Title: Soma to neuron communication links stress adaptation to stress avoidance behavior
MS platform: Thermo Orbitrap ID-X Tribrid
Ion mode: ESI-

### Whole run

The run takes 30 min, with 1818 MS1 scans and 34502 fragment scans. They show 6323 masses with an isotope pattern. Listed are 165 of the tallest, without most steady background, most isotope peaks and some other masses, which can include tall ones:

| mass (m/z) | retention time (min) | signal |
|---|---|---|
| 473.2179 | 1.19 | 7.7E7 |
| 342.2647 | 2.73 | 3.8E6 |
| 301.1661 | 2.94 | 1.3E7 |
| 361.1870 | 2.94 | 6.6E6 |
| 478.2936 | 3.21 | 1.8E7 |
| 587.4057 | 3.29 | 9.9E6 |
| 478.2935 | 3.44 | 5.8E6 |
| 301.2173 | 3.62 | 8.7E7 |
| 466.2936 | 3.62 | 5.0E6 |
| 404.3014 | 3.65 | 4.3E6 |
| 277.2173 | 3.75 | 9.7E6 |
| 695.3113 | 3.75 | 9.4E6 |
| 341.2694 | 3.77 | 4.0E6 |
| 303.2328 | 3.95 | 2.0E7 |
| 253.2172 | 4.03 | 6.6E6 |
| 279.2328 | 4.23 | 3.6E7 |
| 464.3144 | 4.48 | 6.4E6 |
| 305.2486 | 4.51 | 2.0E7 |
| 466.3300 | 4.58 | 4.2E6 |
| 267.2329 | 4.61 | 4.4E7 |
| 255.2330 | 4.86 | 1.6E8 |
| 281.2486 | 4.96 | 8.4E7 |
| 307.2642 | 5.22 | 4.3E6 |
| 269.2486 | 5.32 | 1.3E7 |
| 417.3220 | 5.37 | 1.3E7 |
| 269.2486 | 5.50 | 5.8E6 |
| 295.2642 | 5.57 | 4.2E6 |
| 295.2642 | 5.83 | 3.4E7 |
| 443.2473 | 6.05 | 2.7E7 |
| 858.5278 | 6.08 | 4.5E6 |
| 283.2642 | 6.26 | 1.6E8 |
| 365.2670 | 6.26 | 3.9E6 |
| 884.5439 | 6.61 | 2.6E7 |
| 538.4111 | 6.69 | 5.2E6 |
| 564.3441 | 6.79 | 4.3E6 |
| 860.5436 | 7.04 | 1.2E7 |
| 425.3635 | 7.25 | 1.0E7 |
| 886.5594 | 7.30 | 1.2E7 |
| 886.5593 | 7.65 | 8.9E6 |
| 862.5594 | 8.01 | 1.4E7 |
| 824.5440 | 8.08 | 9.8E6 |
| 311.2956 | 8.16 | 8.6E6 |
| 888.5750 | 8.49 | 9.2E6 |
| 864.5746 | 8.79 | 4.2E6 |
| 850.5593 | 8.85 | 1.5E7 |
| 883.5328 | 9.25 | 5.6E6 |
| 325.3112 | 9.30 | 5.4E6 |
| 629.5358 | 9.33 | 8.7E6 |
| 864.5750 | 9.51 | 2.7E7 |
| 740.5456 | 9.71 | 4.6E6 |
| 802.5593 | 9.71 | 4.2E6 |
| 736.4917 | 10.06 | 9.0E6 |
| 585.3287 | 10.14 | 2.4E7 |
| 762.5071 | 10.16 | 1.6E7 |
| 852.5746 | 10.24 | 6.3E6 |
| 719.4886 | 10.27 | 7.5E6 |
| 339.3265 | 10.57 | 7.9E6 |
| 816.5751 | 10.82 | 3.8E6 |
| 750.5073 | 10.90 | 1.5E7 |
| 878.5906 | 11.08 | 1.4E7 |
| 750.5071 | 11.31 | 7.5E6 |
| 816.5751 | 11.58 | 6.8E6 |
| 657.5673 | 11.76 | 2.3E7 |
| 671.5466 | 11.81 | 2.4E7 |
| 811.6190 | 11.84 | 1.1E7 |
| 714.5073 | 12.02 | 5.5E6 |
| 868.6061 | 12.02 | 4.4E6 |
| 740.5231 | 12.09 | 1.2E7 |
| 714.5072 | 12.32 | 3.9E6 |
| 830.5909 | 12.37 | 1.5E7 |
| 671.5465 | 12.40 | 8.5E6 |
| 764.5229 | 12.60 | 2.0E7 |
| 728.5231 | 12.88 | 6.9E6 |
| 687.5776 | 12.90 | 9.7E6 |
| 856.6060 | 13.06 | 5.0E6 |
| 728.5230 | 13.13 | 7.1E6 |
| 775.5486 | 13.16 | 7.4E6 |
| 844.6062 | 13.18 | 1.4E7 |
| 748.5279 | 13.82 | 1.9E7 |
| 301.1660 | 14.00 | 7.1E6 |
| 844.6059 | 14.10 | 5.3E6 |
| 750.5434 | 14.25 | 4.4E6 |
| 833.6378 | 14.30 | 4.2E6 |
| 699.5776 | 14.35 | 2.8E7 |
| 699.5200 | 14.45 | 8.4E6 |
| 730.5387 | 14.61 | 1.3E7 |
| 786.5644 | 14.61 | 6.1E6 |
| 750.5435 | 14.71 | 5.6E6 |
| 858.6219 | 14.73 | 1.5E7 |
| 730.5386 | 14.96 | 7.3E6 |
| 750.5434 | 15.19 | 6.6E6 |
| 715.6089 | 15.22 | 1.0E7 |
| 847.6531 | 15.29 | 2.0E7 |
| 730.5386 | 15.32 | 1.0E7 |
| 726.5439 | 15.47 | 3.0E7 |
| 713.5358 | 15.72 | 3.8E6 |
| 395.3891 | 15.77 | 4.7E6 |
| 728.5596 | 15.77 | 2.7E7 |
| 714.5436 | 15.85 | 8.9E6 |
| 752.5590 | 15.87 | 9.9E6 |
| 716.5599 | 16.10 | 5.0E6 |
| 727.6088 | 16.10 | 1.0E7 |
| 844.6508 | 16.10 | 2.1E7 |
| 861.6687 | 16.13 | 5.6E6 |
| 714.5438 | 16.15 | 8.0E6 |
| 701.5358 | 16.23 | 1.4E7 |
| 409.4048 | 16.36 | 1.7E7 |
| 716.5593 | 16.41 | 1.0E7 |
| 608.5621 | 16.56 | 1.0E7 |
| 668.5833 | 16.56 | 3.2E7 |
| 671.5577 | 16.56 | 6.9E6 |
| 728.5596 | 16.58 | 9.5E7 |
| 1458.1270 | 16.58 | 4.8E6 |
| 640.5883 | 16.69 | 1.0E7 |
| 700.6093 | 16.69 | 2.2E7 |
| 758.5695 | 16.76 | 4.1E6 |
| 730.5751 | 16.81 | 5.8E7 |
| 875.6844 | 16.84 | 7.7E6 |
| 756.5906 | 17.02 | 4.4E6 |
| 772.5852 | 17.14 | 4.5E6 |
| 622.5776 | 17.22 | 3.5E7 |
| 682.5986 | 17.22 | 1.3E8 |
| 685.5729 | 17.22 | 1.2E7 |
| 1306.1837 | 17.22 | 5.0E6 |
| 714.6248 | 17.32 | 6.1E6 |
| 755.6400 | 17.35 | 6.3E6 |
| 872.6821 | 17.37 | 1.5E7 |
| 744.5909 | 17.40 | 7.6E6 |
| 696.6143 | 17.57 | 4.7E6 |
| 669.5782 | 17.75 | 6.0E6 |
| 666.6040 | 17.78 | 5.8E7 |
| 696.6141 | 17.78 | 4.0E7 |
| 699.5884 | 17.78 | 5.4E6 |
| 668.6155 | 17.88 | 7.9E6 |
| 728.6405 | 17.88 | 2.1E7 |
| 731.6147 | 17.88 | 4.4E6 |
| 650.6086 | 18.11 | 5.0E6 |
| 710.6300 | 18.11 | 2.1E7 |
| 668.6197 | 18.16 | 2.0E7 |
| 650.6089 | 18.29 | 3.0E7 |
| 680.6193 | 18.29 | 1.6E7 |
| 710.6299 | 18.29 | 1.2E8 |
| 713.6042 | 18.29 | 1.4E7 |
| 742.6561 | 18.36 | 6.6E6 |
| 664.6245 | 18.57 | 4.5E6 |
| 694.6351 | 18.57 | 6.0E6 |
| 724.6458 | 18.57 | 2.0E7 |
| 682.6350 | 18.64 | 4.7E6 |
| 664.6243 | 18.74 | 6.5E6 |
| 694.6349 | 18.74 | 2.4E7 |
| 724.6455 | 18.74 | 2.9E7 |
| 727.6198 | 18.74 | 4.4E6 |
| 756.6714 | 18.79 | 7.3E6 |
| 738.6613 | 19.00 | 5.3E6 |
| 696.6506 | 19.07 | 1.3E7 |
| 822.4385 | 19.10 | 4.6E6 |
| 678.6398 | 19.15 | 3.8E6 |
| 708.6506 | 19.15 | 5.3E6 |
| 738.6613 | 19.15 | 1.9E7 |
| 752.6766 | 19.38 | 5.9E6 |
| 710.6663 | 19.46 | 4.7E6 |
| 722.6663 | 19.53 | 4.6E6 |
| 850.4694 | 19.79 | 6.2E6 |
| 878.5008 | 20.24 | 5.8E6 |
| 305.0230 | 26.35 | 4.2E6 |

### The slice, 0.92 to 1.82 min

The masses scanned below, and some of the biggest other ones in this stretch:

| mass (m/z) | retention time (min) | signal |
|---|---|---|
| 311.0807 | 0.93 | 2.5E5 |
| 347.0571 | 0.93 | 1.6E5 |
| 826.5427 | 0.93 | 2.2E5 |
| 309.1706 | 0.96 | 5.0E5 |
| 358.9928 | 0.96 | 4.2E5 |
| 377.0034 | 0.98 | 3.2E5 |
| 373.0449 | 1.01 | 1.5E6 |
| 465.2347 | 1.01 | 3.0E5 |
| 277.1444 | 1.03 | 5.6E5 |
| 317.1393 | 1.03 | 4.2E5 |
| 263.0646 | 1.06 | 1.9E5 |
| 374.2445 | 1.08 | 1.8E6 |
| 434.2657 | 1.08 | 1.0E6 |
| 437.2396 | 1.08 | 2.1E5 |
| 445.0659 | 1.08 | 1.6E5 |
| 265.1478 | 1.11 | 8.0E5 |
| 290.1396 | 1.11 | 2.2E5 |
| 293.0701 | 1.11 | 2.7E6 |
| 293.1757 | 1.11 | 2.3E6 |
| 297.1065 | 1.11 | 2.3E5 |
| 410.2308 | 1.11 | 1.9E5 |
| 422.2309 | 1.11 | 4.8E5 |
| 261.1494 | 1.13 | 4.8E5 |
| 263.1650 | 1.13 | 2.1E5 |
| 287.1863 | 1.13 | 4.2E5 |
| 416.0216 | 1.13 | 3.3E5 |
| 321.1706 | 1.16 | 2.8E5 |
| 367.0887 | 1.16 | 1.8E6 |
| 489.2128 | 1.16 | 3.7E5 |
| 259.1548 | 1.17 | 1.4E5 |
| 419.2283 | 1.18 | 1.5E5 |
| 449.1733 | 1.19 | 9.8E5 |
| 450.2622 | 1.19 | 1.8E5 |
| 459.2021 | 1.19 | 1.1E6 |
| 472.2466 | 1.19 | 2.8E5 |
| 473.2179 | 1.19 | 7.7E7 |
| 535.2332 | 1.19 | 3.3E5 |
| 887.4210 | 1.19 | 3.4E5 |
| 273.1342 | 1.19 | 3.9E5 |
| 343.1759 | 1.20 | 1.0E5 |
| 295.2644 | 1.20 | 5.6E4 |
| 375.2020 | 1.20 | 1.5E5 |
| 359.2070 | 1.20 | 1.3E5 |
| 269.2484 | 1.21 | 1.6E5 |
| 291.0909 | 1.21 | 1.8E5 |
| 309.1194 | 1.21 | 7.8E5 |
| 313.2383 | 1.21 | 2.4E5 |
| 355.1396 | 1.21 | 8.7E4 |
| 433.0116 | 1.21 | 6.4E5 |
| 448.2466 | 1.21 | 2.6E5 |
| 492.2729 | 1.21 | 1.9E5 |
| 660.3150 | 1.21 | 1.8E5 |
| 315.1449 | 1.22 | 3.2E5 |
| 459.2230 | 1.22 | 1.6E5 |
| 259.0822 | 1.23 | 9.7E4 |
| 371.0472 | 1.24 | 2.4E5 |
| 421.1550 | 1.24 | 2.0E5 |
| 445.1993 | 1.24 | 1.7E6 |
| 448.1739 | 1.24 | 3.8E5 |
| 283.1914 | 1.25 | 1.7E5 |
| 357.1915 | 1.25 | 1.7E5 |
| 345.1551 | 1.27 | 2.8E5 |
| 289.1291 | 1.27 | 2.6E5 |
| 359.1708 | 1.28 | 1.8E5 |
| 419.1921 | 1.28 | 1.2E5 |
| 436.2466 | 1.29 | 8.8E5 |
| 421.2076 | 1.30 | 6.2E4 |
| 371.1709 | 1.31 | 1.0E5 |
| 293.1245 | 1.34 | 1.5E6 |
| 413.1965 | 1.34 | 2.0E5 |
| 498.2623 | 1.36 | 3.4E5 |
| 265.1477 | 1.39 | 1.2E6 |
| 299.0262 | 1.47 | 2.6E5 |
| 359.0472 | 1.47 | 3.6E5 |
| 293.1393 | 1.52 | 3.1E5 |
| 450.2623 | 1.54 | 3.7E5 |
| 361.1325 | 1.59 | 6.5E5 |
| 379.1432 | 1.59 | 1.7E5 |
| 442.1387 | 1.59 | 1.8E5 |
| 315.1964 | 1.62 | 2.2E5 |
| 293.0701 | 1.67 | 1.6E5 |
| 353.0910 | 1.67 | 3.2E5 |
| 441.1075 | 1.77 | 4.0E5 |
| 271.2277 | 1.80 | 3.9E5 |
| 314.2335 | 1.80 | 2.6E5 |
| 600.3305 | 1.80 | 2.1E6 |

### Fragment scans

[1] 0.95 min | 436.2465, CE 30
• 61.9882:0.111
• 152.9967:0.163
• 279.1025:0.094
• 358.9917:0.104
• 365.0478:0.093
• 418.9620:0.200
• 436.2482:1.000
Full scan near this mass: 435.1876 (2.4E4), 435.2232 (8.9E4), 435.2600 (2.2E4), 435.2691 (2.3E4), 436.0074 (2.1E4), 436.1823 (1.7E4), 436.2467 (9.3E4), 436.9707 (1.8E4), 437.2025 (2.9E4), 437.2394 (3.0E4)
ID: Ion formula probably C20H39NO7P-. A better scan would help confirm this.

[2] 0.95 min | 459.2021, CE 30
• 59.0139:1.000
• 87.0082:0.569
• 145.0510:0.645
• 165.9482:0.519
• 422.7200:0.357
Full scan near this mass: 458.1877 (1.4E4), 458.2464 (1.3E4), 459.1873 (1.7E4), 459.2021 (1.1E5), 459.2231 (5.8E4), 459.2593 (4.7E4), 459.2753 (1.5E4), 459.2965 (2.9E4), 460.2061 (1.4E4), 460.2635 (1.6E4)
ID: Ion formula probably C25H31O8-. A better scan would help confirm this. Estimated probability 0.81. The spectrum may be mixed.

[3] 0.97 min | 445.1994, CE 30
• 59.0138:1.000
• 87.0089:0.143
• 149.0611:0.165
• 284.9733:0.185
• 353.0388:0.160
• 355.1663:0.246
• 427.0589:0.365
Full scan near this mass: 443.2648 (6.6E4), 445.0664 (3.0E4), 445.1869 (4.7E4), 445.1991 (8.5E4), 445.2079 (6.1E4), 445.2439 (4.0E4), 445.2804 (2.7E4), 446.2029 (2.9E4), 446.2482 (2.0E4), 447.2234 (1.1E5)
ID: No confident match or formula. The spectrum may be mixed.

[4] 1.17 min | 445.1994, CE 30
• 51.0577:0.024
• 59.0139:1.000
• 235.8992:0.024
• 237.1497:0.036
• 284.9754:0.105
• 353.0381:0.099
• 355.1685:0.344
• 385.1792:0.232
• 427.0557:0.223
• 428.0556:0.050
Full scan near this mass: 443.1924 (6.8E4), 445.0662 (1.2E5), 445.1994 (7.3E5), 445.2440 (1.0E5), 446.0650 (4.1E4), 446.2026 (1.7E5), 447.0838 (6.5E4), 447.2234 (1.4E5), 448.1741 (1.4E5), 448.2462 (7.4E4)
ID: Ranked ion formulas (unconfirmed): C21H34O8P- 0.89. The first would be C21H35O8P as [M-H]-. Precursor loses C2H4O2 to 385.1792.

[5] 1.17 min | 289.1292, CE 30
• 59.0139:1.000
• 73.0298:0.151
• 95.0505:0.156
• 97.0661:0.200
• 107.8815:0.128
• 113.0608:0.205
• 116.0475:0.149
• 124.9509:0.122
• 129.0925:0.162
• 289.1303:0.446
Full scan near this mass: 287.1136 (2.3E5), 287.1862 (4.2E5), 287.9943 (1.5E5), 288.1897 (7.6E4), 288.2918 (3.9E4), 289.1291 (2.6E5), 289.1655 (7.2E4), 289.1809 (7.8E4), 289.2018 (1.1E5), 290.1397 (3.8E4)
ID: Ion formula C13H21O7-; adduct and structure open. Estimated probability 0.99.

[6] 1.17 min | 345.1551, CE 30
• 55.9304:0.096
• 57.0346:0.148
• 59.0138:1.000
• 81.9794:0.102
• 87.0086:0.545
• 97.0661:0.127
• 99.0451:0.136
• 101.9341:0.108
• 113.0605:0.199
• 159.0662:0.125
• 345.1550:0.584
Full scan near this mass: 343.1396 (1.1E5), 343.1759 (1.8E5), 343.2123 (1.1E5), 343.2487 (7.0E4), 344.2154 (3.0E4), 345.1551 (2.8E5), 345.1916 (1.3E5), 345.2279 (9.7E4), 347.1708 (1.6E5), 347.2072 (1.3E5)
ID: Ion formula C16H25O8-; adduct and structure open. Estimated probability 0.97.

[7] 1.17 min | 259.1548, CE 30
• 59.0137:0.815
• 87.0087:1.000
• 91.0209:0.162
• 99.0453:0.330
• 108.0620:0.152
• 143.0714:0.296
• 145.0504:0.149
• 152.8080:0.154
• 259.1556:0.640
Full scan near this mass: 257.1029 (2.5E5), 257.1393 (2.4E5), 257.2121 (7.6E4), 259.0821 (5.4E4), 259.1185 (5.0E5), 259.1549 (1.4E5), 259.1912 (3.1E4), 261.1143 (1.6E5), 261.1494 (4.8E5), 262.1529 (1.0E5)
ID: Ion formula C13H23O5-; adduct and structure open. Estimated probability 1.00.

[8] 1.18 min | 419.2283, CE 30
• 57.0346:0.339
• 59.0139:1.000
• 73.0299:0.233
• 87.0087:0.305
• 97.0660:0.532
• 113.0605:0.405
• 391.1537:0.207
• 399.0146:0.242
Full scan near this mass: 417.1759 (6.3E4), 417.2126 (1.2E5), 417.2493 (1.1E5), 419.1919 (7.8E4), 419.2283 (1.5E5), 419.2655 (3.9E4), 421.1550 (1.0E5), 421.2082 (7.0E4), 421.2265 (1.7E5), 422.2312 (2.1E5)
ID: Fragment formulas: 113.0605 C6H9O2-, 97.0660 C6H9O-, 87.0087 C3H3O3-, 73.0299 C3H5O2-, 59.0139 C2H3O2-, 57.0346 C3H5O-. Ion formula C20H35O9-; adduct and structure open. Estimated probability 0.94.

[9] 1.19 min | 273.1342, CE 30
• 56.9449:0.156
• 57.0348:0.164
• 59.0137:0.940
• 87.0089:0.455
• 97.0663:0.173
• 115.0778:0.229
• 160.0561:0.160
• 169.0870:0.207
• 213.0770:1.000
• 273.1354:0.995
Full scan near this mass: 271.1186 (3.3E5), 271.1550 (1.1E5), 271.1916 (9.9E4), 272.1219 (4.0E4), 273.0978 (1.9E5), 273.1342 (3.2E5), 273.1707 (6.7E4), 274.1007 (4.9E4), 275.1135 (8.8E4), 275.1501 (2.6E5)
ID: Assigned product ions: 213.0770 C10H13O5-, 59.0137 C2H3O2-. Ion formula C13H21O6-; adduct and structure open. Estimated probability 1.00.

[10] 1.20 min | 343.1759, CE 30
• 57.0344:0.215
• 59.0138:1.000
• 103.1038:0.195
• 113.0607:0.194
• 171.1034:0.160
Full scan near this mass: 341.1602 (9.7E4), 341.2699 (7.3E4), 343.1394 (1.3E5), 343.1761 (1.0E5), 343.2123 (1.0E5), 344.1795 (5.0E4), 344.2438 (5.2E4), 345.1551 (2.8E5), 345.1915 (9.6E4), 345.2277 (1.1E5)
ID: Unknown. The spectrum may be mixed.

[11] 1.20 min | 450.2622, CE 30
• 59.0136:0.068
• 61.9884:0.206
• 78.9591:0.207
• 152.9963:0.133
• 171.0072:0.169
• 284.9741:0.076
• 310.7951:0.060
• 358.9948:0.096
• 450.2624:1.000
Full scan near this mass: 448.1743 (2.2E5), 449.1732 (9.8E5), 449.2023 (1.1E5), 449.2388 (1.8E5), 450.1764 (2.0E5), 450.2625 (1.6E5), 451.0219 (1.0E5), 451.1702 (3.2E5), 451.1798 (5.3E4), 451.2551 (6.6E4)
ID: Ion formula probably C21H41NO7P-. Estimated probability 0.76. The spectrum may be mixed.

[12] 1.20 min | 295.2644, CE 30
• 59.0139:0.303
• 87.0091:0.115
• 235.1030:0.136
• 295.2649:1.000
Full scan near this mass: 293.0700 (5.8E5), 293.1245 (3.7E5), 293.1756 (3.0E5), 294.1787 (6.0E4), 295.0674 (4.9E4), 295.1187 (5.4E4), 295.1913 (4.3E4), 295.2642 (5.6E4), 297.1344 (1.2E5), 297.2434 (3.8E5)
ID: Ion formula probably C19H35O2-. Another ion of the same compound would help confirm this. Estimated probability 0.53. The spectrum may be mixed.

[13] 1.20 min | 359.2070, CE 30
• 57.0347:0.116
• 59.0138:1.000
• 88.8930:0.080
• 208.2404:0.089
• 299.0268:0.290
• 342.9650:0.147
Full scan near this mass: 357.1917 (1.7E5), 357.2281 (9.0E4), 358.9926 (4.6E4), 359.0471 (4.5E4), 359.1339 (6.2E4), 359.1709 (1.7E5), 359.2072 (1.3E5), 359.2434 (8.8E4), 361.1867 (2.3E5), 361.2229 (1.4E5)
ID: Ion formula probably C18H31O7-. Estimated probability 0.55. The spectrum may be mixed.

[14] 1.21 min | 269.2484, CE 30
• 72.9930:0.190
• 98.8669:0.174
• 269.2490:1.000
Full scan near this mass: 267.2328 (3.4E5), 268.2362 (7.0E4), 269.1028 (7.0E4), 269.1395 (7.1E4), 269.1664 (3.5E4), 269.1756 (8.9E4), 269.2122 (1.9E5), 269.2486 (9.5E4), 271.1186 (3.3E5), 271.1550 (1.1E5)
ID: Ion formula probably C17H33O2-. A better scan would help confirm this. The spectrum may be mixed.

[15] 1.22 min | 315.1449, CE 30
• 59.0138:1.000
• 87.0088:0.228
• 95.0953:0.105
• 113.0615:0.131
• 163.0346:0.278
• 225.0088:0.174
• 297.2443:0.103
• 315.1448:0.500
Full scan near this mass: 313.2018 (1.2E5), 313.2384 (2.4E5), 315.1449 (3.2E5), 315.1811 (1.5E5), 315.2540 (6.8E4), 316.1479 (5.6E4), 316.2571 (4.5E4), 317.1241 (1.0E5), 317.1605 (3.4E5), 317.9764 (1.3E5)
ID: Ion formula probably C15H23O7-. A better scan would help confirm this. Estimated probability 0.77.

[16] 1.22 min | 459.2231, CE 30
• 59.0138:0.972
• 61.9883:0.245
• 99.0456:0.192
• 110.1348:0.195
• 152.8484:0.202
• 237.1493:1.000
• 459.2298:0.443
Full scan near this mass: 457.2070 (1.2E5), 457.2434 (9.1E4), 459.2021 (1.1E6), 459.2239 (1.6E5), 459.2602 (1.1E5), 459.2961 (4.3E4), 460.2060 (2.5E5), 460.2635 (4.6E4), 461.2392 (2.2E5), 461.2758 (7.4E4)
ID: Ion formula probably C22H35O10-. A better scan would help confirm this. Estimated probability 0.86. The spectrum may be mixed.

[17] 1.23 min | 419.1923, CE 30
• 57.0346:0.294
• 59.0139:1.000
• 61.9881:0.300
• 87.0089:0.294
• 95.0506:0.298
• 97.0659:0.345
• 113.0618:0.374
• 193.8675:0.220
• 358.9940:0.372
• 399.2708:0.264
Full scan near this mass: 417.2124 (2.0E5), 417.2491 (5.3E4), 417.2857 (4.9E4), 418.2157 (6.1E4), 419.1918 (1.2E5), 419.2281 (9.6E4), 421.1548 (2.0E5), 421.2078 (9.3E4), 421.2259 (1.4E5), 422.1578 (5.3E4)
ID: Ion formula C19H31O10-; adduct and structure open. Estimated probability 0.96.

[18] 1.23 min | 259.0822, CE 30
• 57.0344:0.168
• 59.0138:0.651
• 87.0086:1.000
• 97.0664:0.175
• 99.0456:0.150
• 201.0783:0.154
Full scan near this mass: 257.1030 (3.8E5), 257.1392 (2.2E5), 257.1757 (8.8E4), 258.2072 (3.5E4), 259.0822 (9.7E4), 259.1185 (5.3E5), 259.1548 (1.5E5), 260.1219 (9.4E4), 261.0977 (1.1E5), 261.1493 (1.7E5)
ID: Fragment formulas: 97.0664 C6H9O-, 87.0086 C3H3O3-, 59.0138 C2H3O2-, 57.0344 C3H5O-. Ion formula C11H15O7-; adduct and structure open. Estimated probability 0.99.

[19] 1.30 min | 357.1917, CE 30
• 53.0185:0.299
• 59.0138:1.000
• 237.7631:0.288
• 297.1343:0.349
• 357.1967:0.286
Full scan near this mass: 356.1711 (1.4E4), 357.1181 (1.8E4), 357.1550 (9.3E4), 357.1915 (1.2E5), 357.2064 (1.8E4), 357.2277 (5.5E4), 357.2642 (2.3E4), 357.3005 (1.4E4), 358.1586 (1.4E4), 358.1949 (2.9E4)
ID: Assigned ions: 297.1343 C15H21O6-, 59.0138 C2H3O2-. Ion formula probably C18H29O7-. Estimated probability 0.85. The spectrum may be mixed.

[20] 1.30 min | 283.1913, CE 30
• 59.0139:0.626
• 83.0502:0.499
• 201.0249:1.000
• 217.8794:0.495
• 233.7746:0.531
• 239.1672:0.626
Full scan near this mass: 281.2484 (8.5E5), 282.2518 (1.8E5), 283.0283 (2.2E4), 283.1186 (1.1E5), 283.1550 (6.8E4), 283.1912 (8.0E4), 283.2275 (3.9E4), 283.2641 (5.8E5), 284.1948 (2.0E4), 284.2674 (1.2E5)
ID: Ion formula probably C16H27O4-. A better scan would help confirm this. The spectrum may be mixed.

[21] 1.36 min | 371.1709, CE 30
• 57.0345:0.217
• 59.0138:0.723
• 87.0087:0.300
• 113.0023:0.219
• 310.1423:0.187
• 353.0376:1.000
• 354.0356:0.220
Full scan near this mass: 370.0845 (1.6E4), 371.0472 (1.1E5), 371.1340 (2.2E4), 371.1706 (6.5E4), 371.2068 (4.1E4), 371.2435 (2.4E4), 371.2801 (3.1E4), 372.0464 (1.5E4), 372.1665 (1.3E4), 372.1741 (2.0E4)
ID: Ion formula probably C18H27O8-. A better scan would help confirm this. The spectrum may be mixed.

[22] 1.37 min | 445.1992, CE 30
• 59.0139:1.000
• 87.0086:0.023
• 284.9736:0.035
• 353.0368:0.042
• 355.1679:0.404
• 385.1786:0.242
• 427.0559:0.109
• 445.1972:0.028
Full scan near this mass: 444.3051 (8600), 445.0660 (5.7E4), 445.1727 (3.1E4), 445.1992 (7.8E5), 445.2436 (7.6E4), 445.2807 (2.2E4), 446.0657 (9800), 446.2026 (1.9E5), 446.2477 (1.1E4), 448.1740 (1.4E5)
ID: Ranked ion formulas (unconfirmed): C21H34O8P- 0.71. The first would be C21H35O8P as [M-H]-. Under C21H34O8P-: peaks explained: 385.1786 C19H30O6P-, 355.1679 C18H28O5P-, 59.0139 C2H3O2-. Precursor loses C2H4O2 to 385.1786.

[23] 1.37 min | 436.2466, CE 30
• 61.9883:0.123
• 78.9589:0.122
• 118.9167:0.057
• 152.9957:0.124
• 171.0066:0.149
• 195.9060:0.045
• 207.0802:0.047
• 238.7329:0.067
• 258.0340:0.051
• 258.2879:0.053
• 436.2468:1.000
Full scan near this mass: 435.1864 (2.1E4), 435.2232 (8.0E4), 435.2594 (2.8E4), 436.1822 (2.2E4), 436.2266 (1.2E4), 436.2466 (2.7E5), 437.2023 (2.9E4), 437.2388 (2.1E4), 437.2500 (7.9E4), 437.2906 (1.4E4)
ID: Ion formula probably C20H39NO7P-. A better scan would help confirm this. Estimated probability 0.72.

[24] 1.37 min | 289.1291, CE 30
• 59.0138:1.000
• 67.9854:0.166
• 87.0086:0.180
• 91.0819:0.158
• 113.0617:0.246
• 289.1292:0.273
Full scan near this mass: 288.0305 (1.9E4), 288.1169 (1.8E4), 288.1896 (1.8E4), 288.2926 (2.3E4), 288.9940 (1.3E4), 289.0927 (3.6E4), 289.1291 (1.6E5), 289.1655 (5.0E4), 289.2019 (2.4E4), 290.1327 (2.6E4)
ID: Ion formula probably C13H21O7-. Estimated probability 0.72.

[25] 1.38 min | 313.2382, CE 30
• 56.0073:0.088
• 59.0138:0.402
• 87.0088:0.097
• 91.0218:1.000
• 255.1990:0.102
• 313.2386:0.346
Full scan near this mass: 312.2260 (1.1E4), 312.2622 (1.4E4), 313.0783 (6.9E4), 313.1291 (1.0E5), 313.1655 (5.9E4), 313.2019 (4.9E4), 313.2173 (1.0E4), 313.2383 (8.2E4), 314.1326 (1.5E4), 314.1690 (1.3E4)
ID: Ion formula probably C18H33O4-. Some main peaks are unassigned, so the spectrum may be mixed. The spectrum may be mixed.

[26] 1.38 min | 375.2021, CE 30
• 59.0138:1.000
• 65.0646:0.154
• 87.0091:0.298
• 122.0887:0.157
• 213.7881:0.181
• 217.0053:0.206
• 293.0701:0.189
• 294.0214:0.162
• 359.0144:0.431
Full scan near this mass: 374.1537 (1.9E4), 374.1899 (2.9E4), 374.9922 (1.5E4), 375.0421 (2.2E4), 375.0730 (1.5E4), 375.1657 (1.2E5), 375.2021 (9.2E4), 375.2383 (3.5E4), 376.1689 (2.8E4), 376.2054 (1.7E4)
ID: Ion formula C18H31O8-; adduct and structure open. A better scan would help confirm this. Some main peaks are unassigned, so the spectrum may be mixed. The spectrum may be mixed.

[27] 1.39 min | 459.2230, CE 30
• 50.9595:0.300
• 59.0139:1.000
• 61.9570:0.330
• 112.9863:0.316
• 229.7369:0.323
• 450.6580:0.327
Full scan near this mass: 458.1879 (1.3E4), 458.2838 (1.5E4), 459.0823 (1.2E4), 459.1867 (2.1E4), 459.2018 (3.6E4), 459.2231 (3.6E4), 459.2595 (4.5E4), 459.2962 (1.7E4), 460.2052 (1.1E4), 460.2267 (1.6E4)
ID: Ion formula C22H35O10-; adduct and structure open. A better scan would help confirm this. Some main peaks are unassigned, so the spectrum may be mixed. The spectrum may be mixed.

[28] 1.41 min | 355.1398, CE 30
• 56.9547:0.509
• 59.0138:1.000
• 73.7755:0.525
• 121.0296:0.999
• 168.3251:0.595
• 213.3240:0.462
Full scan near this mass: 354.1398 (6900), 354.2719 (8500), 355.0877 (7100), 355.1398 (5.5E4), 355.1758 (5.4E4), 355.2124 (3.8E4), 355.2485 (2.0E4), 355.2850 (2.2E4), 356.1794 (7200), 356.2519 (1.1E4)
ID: Ion formula probably C17H23O8-. Some main peaks are unassigned, so the spectrum may be mixed. The spectrum may be mixed.

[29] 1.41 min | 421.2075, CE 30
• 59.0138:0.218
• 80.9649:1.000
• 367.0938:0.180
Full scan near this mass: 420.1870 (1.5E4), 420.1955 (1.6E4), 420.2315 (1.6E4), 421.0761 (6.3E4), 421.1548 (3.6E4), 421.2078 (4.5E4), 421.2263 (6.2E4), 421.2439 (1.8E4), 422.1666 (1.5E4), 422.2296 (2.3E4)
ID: Ion formula probably C19H33O10-. A better scan would help confirm this. Some main peaks are unassigned, so the spectrum may be mixed. The spectrum may be mixed.

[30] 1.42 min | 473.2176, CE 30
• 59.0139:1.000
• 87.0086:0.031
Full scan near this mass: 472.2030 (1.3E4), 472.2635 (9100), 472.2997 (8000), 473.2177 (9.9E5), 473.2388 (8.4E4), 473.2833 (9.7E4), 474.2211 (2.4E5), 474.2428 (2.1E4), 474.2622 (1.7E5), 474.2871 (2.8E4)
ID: Ion formula probably C26H33O8-. A better scan would help confirm this. Estimated probability 0.82.

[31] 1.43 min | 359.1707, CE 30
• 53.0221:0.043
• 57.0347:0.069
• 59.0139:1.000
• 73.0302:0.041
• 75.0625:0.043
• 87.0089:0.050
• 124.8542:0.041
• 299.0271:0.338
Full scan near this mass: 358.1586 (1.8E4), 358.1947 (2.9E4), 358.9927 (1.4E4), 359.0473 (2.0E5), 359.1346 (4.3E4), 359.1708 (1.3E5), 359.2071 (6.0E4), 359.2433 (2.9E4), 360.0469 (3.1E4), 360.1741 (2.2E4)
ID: Ion formula probably C17H27O8-. A better scan would help confirm this. Estimated probability 0.83. The spectrum may be mixed.

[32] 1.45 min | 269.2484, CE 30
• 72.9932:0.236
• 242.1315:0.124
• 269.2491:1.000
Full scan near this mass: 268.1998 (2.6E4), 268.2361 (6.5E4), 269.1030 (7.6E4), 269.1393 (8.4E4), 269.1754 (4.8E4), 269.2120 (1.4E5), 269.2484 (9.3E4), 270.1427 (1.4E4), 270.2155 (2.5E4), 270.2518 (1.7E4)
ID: Ion formula probably C17H33O2-. A better scan would help confirm this. The spectrum may be mixed.

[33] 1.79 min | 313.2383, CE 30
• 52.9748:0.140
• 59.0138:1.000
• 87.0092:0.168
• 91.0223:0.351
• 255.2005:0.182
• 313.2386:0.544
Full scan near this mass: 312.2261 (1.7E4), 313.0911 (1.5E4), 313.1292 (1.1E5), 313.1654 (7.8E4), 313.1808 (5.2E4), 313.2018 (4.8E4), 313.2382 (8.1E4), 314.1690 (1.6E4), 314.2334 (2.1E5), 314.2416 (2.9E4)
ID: Fragments: 87.0092 C3H3O3-, 59.0138 C2H3O2-. Ion formula probably C18H33O4-. Estimated probability 0.87. The spectrum may be mixed.

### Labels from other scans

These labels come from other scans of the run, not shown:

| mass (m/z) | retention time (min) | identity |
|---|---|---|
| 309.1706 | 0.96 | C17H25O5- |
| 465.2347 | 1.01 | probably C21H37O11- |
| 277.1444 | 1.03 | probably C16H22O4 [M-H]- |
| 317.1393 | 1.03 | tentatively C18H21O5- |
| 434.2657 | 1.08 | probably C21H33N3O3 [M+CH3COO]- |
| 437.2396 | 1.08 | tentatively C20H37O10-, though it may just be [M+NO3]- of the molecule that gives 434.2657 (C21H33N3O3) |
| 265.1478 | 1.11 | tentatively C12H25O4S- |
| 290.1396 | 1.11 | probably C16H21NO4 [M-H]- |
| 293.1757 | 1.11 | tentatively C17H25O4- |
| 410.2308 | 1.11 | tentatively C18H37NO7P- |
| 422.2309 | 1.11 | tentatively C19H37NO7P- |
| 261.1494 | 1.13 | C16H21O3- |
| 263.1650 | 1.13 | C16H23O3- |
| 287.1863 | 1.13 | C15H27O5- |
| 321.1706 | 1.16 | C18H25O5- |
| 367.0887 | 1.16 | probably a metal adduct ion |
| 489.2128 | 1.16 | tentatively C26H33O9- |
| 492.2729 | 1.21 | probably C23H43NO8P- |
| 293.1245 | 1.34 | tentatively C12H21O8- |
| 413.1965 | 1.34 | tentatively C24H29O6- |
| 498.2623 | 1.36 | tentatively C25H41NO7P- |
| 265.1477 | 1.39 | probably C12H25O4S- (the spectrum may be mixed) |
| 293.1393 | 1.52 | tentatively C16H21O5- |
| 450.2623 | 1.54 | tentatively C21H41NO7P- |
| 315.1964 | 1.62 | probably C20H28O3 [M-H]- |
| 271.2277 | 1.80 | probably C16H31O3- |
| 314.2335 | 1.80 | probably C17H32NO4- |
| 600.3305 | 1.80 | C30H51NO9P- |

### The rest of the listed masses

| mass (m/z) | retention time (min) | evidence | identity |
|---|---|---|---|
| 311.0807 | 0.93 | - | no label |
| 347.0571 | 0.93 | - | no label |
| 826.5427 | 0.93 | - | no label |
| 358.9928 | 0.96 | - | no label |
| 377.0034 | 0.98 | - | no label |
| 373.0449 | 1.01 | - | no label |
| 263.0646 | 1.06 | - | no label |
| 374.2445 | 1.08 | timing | probably [M-H]- of the molecule that gives 434.2657 (C21H33N3O3) |
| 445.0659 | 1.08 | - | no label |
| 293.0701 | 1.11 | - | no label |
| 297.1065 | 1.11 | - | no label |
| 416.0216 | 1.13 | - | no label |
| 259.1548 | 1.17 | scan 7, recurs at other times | C13H23O5- (perhaps background, or a peak's tail) |
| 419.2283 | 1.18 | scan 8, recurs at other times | C20H35O9- (perhaps background, or a peak's tail) |
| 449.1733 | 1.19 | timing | probably [M+Cl]- of the molecule that gives 473.2179 (tentatively C24H30O6) |
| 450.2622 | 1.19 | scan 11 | tentatively C21H41NO7P- (the spectrum may be mixed) |
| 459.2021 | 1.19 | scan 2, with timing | probably [M+HCOO]- of the molecule that gives 473.2179 (tentatively C24H30O6) |
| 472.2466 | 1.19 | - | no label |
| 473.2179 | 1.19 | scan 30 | tentatively C26H33O8-, which with 459.2021 and 449.1733 fits [M+CH3COO]- of C24H30O6 |
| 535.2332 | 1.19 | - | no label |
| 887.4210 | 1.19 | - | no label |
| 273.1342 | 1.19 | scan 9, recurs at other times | C13H21O6- (perhaps background, or a peak's tail) |
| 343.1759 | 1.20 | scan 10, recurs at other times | no label (perhaps background, or a peak's tail) |
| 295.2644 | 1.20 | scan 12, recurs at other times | tentatively C19H35O2- (the spectrum may be mixed) (perhaps background, or a peak's tail) |
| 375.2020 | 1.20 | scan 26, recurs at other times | probably C18H31O8- (the spectrum may be mixed) (perhaps background, or a peak's tail) |
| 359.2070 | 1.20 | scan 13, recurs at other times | tentatively C18H31O7- (the spectrum may be mixed) (perhaps background, or a peak's tail) |
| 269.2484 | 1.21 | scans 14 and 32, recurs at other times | tentatively C17H33O2- (the spectrum may be mixed) (perhaps background, or a peak's tail) |
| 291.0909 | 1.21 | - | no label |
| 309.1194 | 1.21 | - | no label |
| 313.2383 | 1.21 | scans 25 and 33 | tentatively C18H33O4- (the spectrum may be mixed) |
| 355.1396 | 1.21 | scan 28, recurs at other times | tentatively C17H23O8- (the spectrum may be mixed) (perhaps background, or a peak's tail) |
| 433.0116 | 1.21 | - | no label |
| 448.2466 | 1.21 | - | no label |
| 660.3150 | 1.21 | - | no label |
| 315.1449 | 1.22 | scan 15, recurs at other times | tentatively C15H23O7- (perhaps background, or a peak's tail) |
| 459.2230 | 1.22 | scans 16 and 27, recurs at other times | tentatively C22H35O10- (the spectrum may be mixed) (perhaps background, or a peak's tail) |
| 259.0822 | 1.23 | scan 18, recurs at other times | C11H15O7- (perhaps background, or a peak's tail) |
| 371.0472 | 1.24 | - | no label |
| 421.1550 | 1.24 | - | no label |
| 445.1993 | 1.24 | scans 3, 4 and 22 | no label |
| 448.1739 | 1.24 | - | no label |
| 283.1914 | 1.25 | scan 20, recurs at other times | tentatively C16H27O4- (the spectrum may be mixed) (perhaps background, or a peak's tail) |
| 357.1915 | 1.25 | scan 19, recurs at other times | tentatively C18H29O7- (the spectrum may be mixed) (perhaps background, or a peak's tail) |
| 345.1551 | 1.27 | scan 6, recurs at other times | C16H25O8- (perhaps background, or a peak's tail) |
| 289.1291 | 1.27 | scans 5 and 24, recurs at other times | C13H21O7- (perhaps background, or a peak's tail) |
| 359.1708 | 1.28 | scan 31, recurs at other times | tentatively C17H27O8- (the spectrum may be mixed) (perhaps background, or a peak's tail) |
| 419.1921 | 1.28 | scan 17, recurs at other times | C19H31O10- (perhaps background, or a peak's tail) |
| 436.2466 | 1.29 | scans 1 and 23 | tentatively C20H39NO7P- |
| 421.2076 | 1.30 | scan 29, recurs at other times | tentatively C19H33O10- (the spectrum may be mixed) (perhaps background, or a peak's tail) |
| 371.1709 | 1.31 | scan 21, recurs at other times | tentatively C18H27O8- (the spectrum may be mixed) (perhaps background, or a peak's tail) |
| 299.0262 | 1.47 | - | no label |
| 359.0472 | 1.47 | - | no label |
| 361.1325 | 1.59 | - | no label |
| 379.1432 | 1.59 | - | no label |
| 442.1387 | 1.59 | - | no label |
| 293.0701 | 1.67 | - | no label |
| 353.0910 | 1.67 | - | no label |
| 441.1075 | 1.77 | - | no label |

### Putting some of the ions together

- At 1.08 min, 2 masses probably come from one molecule, C21H33N3O3: 434.2657 [M+CH3COO]- and 374.2445 [M-H]-.
- At 1.19 min, 3 masses probably come from one molecule, C24H30O6: 473.2179 [M+CH3COO]-, 459.2021 [M+HCOO]- and 449.1733 [M+Cl]-.